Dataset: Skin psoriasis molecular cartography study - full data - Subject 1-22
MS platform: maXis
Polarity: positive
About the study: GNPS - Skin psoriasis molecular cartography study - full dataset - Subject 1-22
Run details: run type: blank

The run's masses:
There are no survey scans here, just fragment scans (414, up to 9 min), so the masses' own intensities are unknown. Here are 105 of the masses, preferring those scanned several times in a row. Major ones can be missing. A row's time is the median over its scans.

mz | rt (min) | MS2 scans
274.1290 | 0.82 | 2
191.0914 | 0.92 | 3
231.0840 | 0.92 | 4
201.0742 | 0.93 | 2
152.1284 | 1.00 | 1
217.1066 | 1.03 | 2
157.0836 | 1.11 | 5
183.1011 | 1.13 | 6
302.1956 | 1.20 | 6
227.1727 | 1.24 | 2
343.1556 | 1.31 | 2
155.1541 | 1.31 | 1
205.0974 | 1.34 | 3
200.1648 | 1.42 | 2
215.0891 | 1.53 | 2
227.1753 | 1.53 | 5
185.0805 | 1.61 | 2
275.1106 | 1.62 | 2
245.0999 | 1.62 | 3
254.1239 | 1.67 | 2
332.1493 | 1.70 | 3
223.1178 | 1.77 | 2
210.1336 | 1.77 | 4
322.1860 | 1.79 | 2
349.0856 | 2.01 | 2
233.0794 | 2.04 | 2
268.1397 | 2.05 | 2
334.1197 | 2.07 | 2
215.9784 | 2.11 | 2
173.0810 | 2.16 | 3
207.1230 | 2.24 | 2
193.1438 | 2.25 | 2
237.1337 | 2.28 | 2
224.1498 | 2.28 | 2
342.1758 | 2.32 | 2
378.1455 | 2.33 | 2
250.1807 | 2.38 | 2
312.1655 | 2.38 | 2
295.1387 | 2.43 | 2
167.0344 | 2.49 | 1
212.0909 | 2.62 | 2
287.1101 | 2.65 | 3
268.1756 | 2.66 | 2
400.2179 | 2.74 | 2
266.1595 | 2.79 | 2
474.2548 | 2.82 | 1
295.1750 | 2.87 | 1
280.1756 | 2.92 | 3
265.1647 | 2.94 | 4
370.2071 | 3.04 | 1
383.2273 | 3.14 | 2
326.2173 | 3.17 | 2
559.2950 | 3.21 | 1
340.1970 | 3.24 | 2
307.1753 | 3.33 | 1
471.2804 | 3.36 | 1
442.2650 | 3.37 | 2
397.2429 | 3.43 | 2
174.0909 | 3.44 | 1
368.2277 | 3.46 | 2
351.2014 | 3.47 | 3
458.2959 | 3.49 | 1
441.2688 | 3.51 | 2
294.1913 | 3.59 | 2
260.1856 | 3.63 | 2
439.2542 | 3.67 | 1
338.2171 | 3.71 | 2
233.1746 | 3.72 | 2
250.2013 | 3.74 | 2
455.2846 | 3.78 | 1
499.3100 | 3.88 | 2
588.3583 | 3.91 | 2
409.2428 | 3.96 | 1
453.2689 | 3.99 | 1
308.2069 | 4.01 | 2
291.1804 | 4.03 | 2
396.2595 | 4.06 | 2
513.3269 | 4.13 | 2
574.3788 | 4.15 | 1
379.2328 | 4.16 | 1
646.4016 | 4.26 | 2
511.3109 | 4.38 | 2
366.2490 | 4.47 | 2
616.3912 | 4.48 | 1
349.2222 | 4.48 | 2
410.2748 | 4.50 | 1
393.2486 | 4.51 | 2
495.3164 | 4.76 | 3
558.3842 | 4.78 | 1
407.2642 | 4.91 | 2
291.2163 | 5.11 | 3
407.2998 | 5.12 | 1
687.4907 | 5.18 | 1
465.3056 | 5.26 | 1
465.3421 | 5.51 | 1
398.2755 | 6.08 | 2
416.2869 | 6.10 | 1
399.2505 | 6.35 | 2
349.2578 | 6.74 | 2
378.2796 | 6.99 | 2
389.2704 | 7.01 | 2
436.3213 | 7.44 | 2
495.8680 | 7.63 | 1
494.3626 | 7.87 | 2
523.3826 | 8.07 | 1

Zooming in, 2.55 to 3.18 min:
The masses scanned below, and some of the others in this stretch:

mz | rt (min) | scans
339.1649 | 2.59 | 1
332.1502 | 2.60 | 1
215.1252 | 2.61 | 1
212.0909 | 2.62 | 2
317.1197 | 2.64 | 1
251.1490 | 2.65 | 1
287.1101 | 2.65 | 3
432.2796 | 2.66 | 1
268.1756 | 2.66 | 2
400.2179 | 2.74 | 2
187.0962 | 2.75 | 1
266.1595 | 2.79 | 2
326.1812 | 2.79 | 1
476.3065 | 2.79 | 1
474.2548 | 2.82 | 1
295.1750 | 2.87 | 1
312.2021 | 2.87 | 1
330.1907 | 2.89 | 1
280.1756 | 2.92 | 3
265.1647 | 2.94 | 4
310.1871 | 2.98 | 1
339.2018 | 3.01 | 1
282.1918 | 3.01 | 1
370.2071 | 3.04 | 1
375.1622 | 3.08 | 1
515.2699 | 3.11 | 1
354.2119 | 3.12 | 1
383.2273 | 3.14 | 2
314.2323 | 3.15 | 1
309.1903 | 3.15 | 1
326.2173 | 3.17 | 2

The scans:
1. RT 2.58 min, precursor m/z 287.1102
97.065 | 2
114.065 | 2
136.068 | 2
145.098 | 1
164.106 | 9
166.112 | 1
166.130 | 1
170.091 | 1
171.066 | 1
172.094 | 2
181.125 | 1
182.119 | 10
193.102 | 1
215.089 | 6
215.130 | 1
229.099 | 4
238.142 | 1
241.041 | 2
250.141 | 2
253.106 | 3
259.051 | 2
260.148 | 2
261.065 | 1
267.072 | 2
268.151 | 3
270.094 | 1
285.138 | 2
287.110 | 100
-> Fragments with one fitting formula: 114.065 C4H8N3O+, 97.065 C6H9O+.

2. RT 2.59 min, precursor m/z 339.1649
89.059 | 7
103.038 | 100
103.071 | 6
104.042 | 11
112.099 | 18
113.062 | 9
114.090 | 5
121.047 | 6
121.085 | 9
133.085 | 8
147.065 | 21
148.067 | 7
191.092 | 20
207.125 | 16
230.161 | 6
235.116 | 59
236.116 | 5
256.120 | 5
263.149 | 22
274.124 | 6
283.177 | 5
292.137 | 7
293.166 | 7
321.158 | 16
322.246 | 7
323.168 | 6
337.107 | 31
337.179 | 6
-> C14H27O9+; most likely C14H26O9 as [M+H]+. No structure assigned. Estimated probability 0.86.
Peak assignments: 283.177 C12H27O7+ (loss of C2O2) | 263.149 C12H23O6+ (loss of C2H4O3) | 235.116 C10H19O6+ (loss of C4H8O3) | 191.092 C8H15O5+ (loss of C6H12O4) | 147.065 C6H11O4+ (loss of C8H16O5) | 133.085 C6H13O3+ | 121.085 C5H13O3+ | 103.038 C4H7O3+ | 89.059 C4H9O2+

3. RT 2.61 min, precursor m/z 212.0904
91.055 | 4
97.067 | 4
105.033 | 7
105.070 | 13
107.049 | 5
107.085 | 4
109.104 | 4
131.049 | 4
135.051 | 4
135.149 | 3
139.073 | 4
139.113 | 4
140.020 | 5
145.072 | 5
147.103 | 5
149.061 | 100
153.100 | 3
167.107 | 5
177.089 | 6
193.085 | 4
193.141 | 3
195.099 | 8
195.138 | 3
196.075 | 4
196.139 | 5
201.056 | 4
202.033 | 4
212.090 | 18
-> The ion is C10H14NO4+. A better scan would help confirm this. Estimated probability 0.96.
Peak assignments: 212.090 precursor | 149.061 C9H9O2+ (loss of CH5NO2) | 107.085 C8H11+ (loss of C2H3NO4) | 107.049 C7H7O+ (loss of C3H7NO3) | 105.070 C8H9+ (loss of C2H5NO4) | 105.033 C7H5O+ (loss of C3H9NO3)

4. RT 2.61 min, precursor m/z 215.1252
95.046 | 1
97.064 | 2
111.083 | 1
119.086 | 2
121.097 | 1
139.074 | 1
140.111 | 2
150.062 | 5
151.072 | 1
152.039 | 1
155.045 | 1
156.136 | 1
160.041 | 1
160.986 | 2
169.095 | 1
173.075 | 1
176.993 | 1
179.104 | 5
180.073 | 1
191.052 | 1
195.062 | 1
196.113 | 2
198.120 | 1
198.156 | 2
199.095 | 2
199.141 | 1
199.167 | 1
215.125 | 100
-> Precursor loses 2 H2O to 179.104.

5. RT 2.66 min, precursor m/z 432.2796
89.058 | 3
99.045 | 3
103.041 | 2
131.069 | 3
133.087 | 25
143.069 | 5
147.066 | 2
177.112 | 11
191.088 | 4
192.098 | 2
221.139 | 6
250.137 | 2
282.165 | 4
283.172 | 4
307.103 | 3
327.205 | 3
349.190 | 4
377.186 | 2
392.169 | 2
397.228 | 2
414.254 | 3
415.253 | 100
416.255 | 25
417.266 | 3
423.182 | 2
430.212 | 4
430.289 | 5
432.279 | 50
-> [M+NH4]+ of C18H38O10, probably Nonaethylene glycol, OCCOCCOCCOCCOCCOCCOCCOCCOCCO. Estimated probability 0.83. Likely class: Organooxygen compounds.
Chance of each structure for C18H38O10 [M+NH4]+: Nonaethylene glycol, OCCOCCOCCOCCOCCOCCOCCOCCOCCO, p=0.83 | something else, p=0.17
Peak assignments: 432.279 precursor | 415.253 C18H39O10+ (loss of NH3) | 221.139 C10H21O5+ | 177.112 C8H17O4+ | 143.069 C7H11O3+ | 133.087 C6H13O3+

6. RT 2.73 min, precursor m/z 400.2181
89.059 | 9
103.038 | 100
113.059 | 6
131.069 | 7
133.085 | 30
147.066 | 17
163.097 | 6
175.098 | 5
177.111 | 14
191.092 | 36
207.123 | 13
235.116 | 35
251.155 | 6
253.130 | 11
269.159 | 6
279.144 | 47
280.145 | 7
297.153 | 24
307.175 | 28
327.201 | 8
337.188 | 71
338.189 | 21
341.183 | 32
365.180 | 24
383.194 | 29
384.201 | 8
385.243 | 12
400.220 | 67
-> Ion formula probably C16H34NO10+. Estimated probability 0.75.
Peak assignments: 400.220 precursor | 365.180 C16H29O9+ (loss of H2O + NH3) | 337.188 C15H29O8+ (loss of CH5NO2) | 327.201 C14H31O8+ (loss of C2H3NO2) | 307.175 C14H27O7+ (loss of C2H7NO3) | 297.153 C12H25O8+ (loss of C4H9NO2) | 279.144 C12H23O7+ (loss of C4H11NO3) | 269.159 C11H25O7+ (loss of C5H9NO3) | 253.130 C13H19NO4+• | 235.116 C10H19O6+ (loss of C6H15NO4) | 207.123 C9H19O5+ (loss of C7H15NO5) | 191.092 C8H15O5+ | 177.111 C8H17O4+ | 163.097 C7H15O4+ | 147.066 C6H11O4+ | 133.085 C6H13O3+ | 131.069 C6H11O3+ | 113.059 C6H9O2+ | 103.038 C4H7O3+ | 89.059 C4H9O2+

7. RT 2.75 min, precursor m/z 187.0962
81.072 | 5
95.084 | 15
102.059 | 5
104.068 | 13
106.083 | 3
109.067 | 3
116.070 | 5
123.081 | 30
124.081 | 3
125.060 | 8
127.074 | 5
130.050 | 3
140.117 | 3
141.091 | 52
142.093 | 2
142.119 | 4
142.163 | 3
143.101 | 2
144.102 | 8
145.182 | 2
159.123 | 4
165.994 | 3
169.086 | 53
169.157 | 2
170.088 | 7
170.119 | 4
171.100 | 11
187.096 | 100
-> C9H15O4+; most likely C9H14O4 as [M+H]+. No structure assigned. Estimated probability 0.78.
Peak assignments: 187.096 precursor | 169.086 C9H13O3+ (loss of H2O) | 141.091 C8H13O2+ (loss of CH2O2) | 127.074 C7H11O2+ (loss of C2H4O2) | 125.060 C7H9O2+ (loss of C2H6O2) | 123.081 C8H11O+ (loss of CH2O2 + H2O)

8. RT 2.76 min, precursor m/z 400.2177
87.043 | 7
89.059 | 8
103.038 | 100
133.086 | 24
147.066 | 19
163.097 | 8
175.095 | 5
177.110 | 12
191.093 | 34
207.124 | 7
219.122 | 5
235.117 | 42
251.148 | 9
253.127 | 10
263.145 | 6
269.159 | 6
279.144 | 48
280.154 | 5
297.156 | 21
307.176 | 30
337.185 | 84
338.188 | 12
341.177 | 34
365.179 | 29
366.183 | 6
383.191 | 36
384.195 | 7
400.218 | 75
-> Ion formula probably C16H34NO10+. Estimated probability 0.75.
Peak assignments: 383.191 C16H31O10+ (loss of NH3) | 365.179 C16H29O9+ (loss of H2O + NH3) | 337.185 C15H29O8+ (loss of CH5NO2) | 307.176 C14H27O7+ (loss of C2H7NO3) | 280.154 C15H22NO4+ | 279.144 C12H23O7+ (loss of C4H11NO3) | 269.159 C11H25O7+ (loss of C5H9NO3) | 253.127 C10H21O7+ (loss of C6H13NO3) | 251.148 C11H23O6+ (loss of C5H11NO4) | 235.117 C10H19O6+ (loss of C6H15NO4) | 219.122 C10H19O5+ (loss of C6H15NO5) | 207.124 C9H19O5+ (loss of C7H15NO5) | 191.093 C11H13NO2+• | 163.097 C7H15O4+ | 147.066 C6H11O4+ | 133.086 C6H13O3+ | 103.038 C4H7O3+ | 89.059 C4H9O2+ | 87.043 C4H7O2+

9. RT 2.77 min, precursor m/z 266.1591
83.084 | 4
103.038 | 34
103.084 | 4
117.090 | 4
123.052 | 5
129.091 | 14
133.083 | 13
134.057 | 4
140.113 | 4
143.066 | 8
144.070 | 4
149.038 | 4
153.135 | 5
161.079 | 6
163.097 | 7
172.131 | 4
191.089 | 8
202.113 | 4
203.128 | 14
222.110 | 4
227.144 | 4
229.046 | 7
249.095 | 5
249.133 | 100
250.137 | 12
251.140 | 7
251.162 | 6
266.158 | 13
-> Precursor loses NH3 to 249.133. Formula candidates: C11H24NO6+ 0.71. If C11H24NO6+: fragment formulas: 249.133 C11H21O6+, 203.128 C10H19O4+, 163.097 C7H15O4+, 129.091 C7H13O2+, 117.090 C6H13O2+, 103.038 C4H7O3+.

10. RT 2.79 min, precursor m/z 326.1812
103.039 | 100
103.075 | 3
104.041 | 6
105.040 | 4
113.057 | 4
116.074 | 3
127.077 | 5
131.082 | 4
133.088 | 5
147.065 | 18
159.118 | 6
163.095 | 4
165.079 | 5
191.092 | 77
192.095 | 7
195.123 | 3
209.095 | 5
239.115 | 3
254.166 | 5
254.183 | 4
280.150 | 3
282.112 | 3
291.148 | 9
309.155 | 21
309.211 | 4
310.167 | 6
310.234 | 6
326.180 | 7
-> Precursor loses NH3 to 309.155. Formula candidates: C13H28NO8+ 0.67. The first would be C13H24O8 as [M+NH4]+. If C13H28NO8+: fragments: 309.155 C13H25O8+, 191.092 C8H15O5+, 163.095 C7H15O4+, 147.065 C6H11O4+, 103.039 C4H7O3+.

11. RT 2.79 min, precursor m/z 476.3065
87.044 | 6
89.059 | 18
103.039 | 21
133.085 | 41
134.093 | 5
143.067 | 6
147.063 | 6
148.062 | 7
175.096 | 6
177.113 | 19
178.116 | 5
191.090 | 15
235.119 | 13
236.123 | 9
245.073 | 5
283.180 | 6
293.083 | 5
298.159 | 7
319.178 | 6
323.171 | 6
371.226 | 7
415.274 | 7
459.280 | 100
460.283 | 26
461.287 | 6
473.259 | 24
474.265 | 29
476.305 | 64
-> [M+NH4]+ of C20H42O11, probably decaethylene glycol, OCCOCCOCCOCCOCCOCCOCCOCCOCCOCCO. Estimated probability 0.85. Likely class: Organooxygen compounds.
Chance of each structure for C20H42O11 [M+NH4]+: decaethylene glycol, OCCOCCOCCOCCOCCOCCOCCOCCOCCOCCO, p=0.85 | something else, p=0.15
Peak assignments: 476.305 precursor | 459.280 C20H43O11+ (loss of NH3) | 371.226 C16H35O9+ (loss of C4H11NO2) | 235.119 C13H17NO3+• | 191.090 C8H15O5+ | 177.113 C8H17O4+ | 175.096 C8H15O4+ | 133.085 C6H13O3+ | 103.039 C4H7O3+ | 89.059 C4H9O2+ | 87.044 C4H7O2+

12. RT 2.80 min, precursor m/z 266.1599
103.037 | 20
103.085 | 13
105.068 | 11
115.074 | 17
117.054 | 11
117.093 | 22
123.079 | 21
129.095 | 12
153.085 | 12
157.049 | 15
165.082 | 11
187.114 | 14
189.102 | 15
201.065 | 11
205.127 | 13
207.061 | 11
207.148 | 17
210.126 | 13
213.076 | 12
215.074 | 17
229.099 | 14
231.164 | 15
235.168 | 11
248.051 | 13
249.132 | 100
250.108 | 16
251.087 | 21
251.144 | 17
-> Precursor loses NH3 to 249.132. Fragments with one fitting formula: 117.054 C5H9O3+.

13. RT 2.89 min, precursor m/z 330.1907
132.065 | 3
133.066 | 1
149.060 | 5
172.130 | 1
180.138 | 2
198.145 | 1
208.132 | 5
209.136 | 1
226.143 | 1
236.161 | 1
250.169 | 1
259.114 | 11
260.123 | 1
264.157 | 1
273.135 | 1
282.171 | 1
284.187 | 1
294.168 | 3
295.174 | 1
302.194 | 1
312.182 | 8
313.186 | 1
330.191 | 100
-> C16H28NO6+; most likely C16H27NO6 as [M+H]+. No structure assigned. Estimated probability 0.71.
Peak assignments: 330.191 precursor | 312.182 C16H26NO5+ (loss of H2O) | 302.194 C15H28NO5+ (loss of CO) | 294.168 C16H24NO4+ (loss of 2 H2O) | 284.187 C15H26NO4+ (loss of CH2O2) | 282.171 C15H24NO4+ (loss of CH4O2) | 273.135 C13H21O6+ (loss of C3H7N) | 264.157 C15H22NO3+ | 226.143 C12H20NO3+ (loss of C4H8O3) | 208.132 C12H18NO2+ (loss of C4H10O4) | 180.138 C11H18NO+ (loss of C5H10O5) | 149.060 C9H9O2+ | 132.065 C5H10NO3+ (loss of C11H18O3)

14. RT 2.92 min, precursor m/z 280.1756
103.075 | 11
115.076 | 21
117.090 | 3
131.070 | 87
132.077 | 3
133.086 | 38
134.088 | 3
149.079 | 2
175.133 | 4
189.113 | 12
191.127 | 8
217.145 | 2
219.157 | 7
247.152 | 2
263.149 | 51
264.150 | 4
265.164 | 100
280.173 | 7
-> C12H26NO6+; most likely C12H22O6 as [M+NH4]+. No structure assigned. Estimated probability 0.97.
Peak assignments: 280.173 precursor | 263.149 C12H23O6+ (loss of NH3) | 191.127 C9H19O4+ (loss of C3H7NO2) | 189.113 C9H17O4+ (loss of C3H9NO2) | 133.086 C6H13O3+ (loss of C6H13NO3) | 131.070 C6H11O3+ (loss of C6H15NO3) | 115.076 C6H11O2+ (loss of C6H15NO4) | 103.075 C5H11O2+ (loss of C7H15NO4)

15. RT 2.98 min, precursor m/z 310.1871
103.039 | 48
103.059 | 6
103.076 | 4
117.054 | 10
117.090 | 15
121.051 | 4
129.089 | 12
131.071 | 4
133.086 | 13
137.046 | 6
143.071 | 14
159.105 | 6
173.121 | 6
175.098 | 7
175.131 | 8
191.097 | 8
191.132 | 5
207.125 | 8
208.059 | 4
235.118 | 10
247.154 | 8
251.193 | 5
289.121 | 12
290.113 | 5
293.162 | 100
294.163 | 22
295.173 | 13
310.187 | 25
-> Precursor loses NH3 to 293.162. Fragments with one fitting formula: 117.054 C5H9O3+, 103.039 C4H7O3+.

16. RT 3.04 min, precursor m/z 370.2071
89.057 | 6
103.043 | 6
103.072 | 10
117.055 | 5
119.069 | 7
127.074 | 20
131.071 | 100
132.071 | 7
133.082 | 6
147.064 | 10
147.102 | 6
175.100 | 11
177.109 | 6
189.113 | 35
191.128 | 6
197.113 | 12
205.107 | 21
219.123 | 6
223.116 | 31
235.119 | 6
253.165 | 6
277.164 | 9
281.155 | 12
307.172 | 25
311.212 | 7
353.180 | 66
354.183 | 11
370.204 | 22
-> Precursor loses NH3 to 353.180. Formula candidates: C15H32NO9+ 0.78. The first would be C15H28O9 as [M+NH4]+. If C15H32NO9+: fragment formulas: 353.180 C15H29O9+, 277.164 C13H25O6+, 253.165 C11H25O6+, 235.119 C10H19O6+, 223.116 C9H19O6+, 219.123 C10H19O5+, 205.107 C9H17O5+, 191.128 C9H19O4+, 189.113 C9H17O4+, 147.102 C7H15O3+, 147.064 C6H11O4+, 131.071 C6H11O3+, 127.074 C7H11O2+, 119.069 C5H11O3+, 117.055 C5H9O3+.

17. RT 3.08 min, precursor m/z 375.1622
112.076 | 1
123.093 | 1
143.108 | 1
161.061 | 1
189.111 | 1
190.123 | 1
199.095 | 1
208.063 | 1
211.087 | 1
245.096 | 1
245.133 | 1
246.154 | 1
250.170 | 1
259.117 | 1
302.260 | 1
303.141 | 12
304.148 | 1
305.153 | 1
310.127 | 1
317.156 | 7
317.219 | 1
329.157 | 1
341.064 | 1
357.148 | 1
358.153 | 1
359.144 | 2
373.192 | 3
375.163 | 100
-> Precursor loses CH2O2 to 329.157.

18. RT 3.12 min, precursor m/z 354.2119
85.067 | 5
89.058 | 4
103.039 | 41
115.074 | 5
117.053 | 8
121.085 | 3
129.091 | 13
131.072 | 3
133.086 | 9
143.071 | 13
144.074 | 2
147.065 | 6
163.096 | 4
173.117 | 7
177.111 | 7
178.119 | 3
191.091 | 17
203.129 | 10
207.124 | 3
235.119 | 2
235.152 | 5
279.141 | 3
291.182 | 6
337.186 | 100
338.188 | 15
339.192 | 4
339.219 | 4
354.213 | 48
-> Ion formula probably C15H32NO8+. This spectrum alone may not be enough to confirm it. Estimated probability 0.65.
Peak assignments: 354.213 precursor | 337.186 C15H29O8+ (loss of NH3) | 291.182 C14H27O6+ (loss of CH5NO2) | 235.152 C11H23O5+ (loss of C4H9NO3) | 191.091 C8H15O5+ (loss of C7H17NO3) | 177.111 C8H17O4+ (loss of C7H15NO4) | 173.117 C9H17O3+ (loss of C6H15NO5) | 163.096 C7H15O4+ (loss of C8H17NO4) | 147.065 C6H11O4+ | 143.071 C7H11O3+ | 133.086 C6H13O3+ | 129.091 C7H13O2+ | 117.053 C5H9O3+ | 115.074 C6H11O2+ | 103.039 C4H7O3+

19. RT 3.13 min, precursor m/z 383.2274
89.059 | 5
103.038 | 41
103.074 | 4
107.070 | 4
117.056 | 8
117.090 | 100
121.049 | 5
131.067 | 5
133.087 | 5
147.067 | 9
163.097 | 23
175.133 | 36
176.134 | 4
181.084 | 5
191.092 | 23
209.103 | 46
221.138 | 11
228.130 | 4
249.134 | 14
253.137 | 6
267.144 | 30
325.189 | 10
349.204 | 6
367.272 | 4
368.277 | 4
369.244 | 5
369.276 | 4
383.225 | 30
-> Fragments with one fitting formula: 103.038 C4H7O3+, 89.059 C4H9O2+.

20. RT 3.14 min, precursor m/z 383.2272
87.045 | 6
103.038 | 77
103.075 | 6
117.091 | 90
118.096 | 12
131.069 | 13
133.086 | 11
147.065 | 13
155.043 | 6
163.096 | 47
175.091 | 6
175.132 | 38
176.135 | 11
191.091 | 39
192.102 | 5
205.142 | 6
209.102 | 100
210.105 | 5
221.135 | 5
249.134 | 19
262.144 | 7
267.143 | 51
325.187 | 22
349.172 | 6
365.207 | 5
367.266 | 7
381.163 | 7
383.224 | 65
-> Formula candidates: C17H35O9+ 0.63. The first would be C17H34O9 as [M+H]+. If C17H35O9+: assigned ions: 325.187 C14H29O8+, 267.143 C11H23O7+, 249.134 C11H21O6+, 209.102 C8H17O6+, 205.142 C10H21O4+, 191.091 C8H15O5+, 163.096 C7H15O4+, 147.065 C6H11O4+, 133.086 C6H13O3+, 131.069 C6H11O3+, 117.091 C6H13O2+, 103.075 C5H11O2+, 103.038 C4H7O3+, 87.045 C4H7O2+.

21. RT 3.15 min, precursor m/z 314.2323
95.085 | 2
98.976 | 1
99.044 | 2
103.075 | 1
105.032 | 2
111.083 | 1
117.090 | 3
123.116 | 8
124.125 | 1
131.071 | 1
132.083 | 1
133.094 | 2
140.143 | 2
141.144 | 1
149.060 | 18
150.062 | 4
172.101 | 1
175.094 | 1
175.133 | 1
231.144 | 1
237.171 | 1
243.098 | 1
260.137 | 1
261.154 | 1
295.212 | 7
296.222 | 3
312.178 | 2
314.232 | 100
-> Ion formula probably C17H32NO4+. Estimated probability 0.83.
Peak assignments: 314.232 precursor | 296.222 C17H30NO3+ (loss of H2O) | 295.212 C17H29NO3+• | 149.060 C9H9O2+ | 140.143 C9H18N+ (loss of C8H14O4) | 131.071 C6H11O3+ (loss of C11H21NO) | 123.116 C9H15+ (loss of C8H17NO4) | 117.090 C6H13O2+ (loss of C11H19NO2) | 103.075 C5H11O2+ | 99.044 C5H7O2+ | 95.085 C7H11+

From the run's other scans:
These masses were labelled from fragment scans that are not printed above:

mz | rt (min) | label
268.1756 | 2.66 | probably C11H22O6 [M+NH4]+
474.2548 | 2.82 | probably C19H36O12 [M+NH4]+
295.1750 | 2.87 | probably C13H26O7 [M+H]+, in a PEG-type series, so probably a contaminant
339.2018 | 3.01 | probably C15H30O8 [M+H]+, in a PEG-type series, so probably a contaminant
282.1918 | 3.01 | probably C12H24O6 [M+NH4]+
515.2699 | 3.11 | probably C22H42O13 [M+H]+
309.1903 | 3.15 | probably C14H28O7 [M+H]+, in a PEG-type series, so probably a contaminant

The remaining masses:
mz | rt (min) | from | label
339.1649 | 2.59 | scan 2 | probably C14H26O9 [M+H]+
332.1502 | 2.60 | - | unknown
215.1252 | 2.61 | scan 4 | unknown
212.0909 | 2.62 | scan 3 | probably C10H14NO4+
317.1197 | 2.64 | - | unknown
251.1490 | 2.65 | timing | probably [M+H]+ of the molecule that gives 268.1756 (C11H22O6)
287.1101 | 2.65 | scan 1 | unknown
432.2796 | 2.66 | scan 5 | likely Nonaethylene glycol, C18H38O10 [M+NH4]+, usually a lab contaminant
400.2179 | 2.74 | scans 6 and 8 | tentatively C16H34NO10+
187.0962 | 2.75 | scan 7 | probably C9H14O4 [M+H]+
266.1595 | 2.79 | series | likely an ethoxylated polymer, in a series 44.026 Da apart in neutral mass
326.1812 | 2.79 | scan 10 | unknown
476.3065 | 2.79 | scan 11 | likely decaethylene glycol, C20H42O11 [M+NH4]+, usually a lab contaminant
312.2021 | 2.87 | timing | probably [M+NH4]+ of the molecule that gives 295.1750 (C13H26O7), in a PEG-type series, so probably a contaminant
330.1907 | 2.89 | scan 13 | probably C16H27NO6 [M+H]+
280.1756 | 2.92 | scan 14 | probably C12H22O6 [M+NH4]+
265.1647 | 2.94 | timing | probably [M+H]+ of the molecule that gives 282.1918 (C12H24O6)
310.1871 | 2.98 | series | likely an ethoxylated polymer, in a series 44.026 Da apart in neutral mass
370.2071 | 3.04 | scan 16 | unknown
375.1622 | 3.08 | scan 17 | unknown
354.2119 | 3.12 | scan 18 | tentatively C15H32NO8+, in a PEG-type series, so probably a contaminant
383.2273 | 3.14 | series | likely an ethoxylated polymer, in a series 44.026 Da apart in neutral mass
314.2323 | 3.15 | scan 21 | tentatively C17H32NO4+
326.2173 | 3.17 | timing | probably [M+NH4]+ of the molecule that gives 309.1903 (C14H28O7), in a PEG-type series, so probably a contaminant

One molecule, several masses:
- At 2.66 min, 2 masses probably come from one molecule, C11H22O6: 268.1756 [M+NH4]+ and 251.1490 [M+H]+.
- At 2.87 min, 2 masses probably come from one molecule, C13H26O7, in a PEG-type series, so probably a contaminant: 295.1750 [M+H]+ and 312.2021 [M+NH4]+.
- At 3.01 min, 2 masses probably come from one molecule, C12H24O6: 282.1918 [M+NH4]+ and 265.1647 [M+H]+.
- At 3.15 min, 2 masses probably come from one molecule, C14H28O7, in a PEG-type series, so probably a contaminant: 309.1903 [M+H]+ and 326.2173 [M+NH4]+.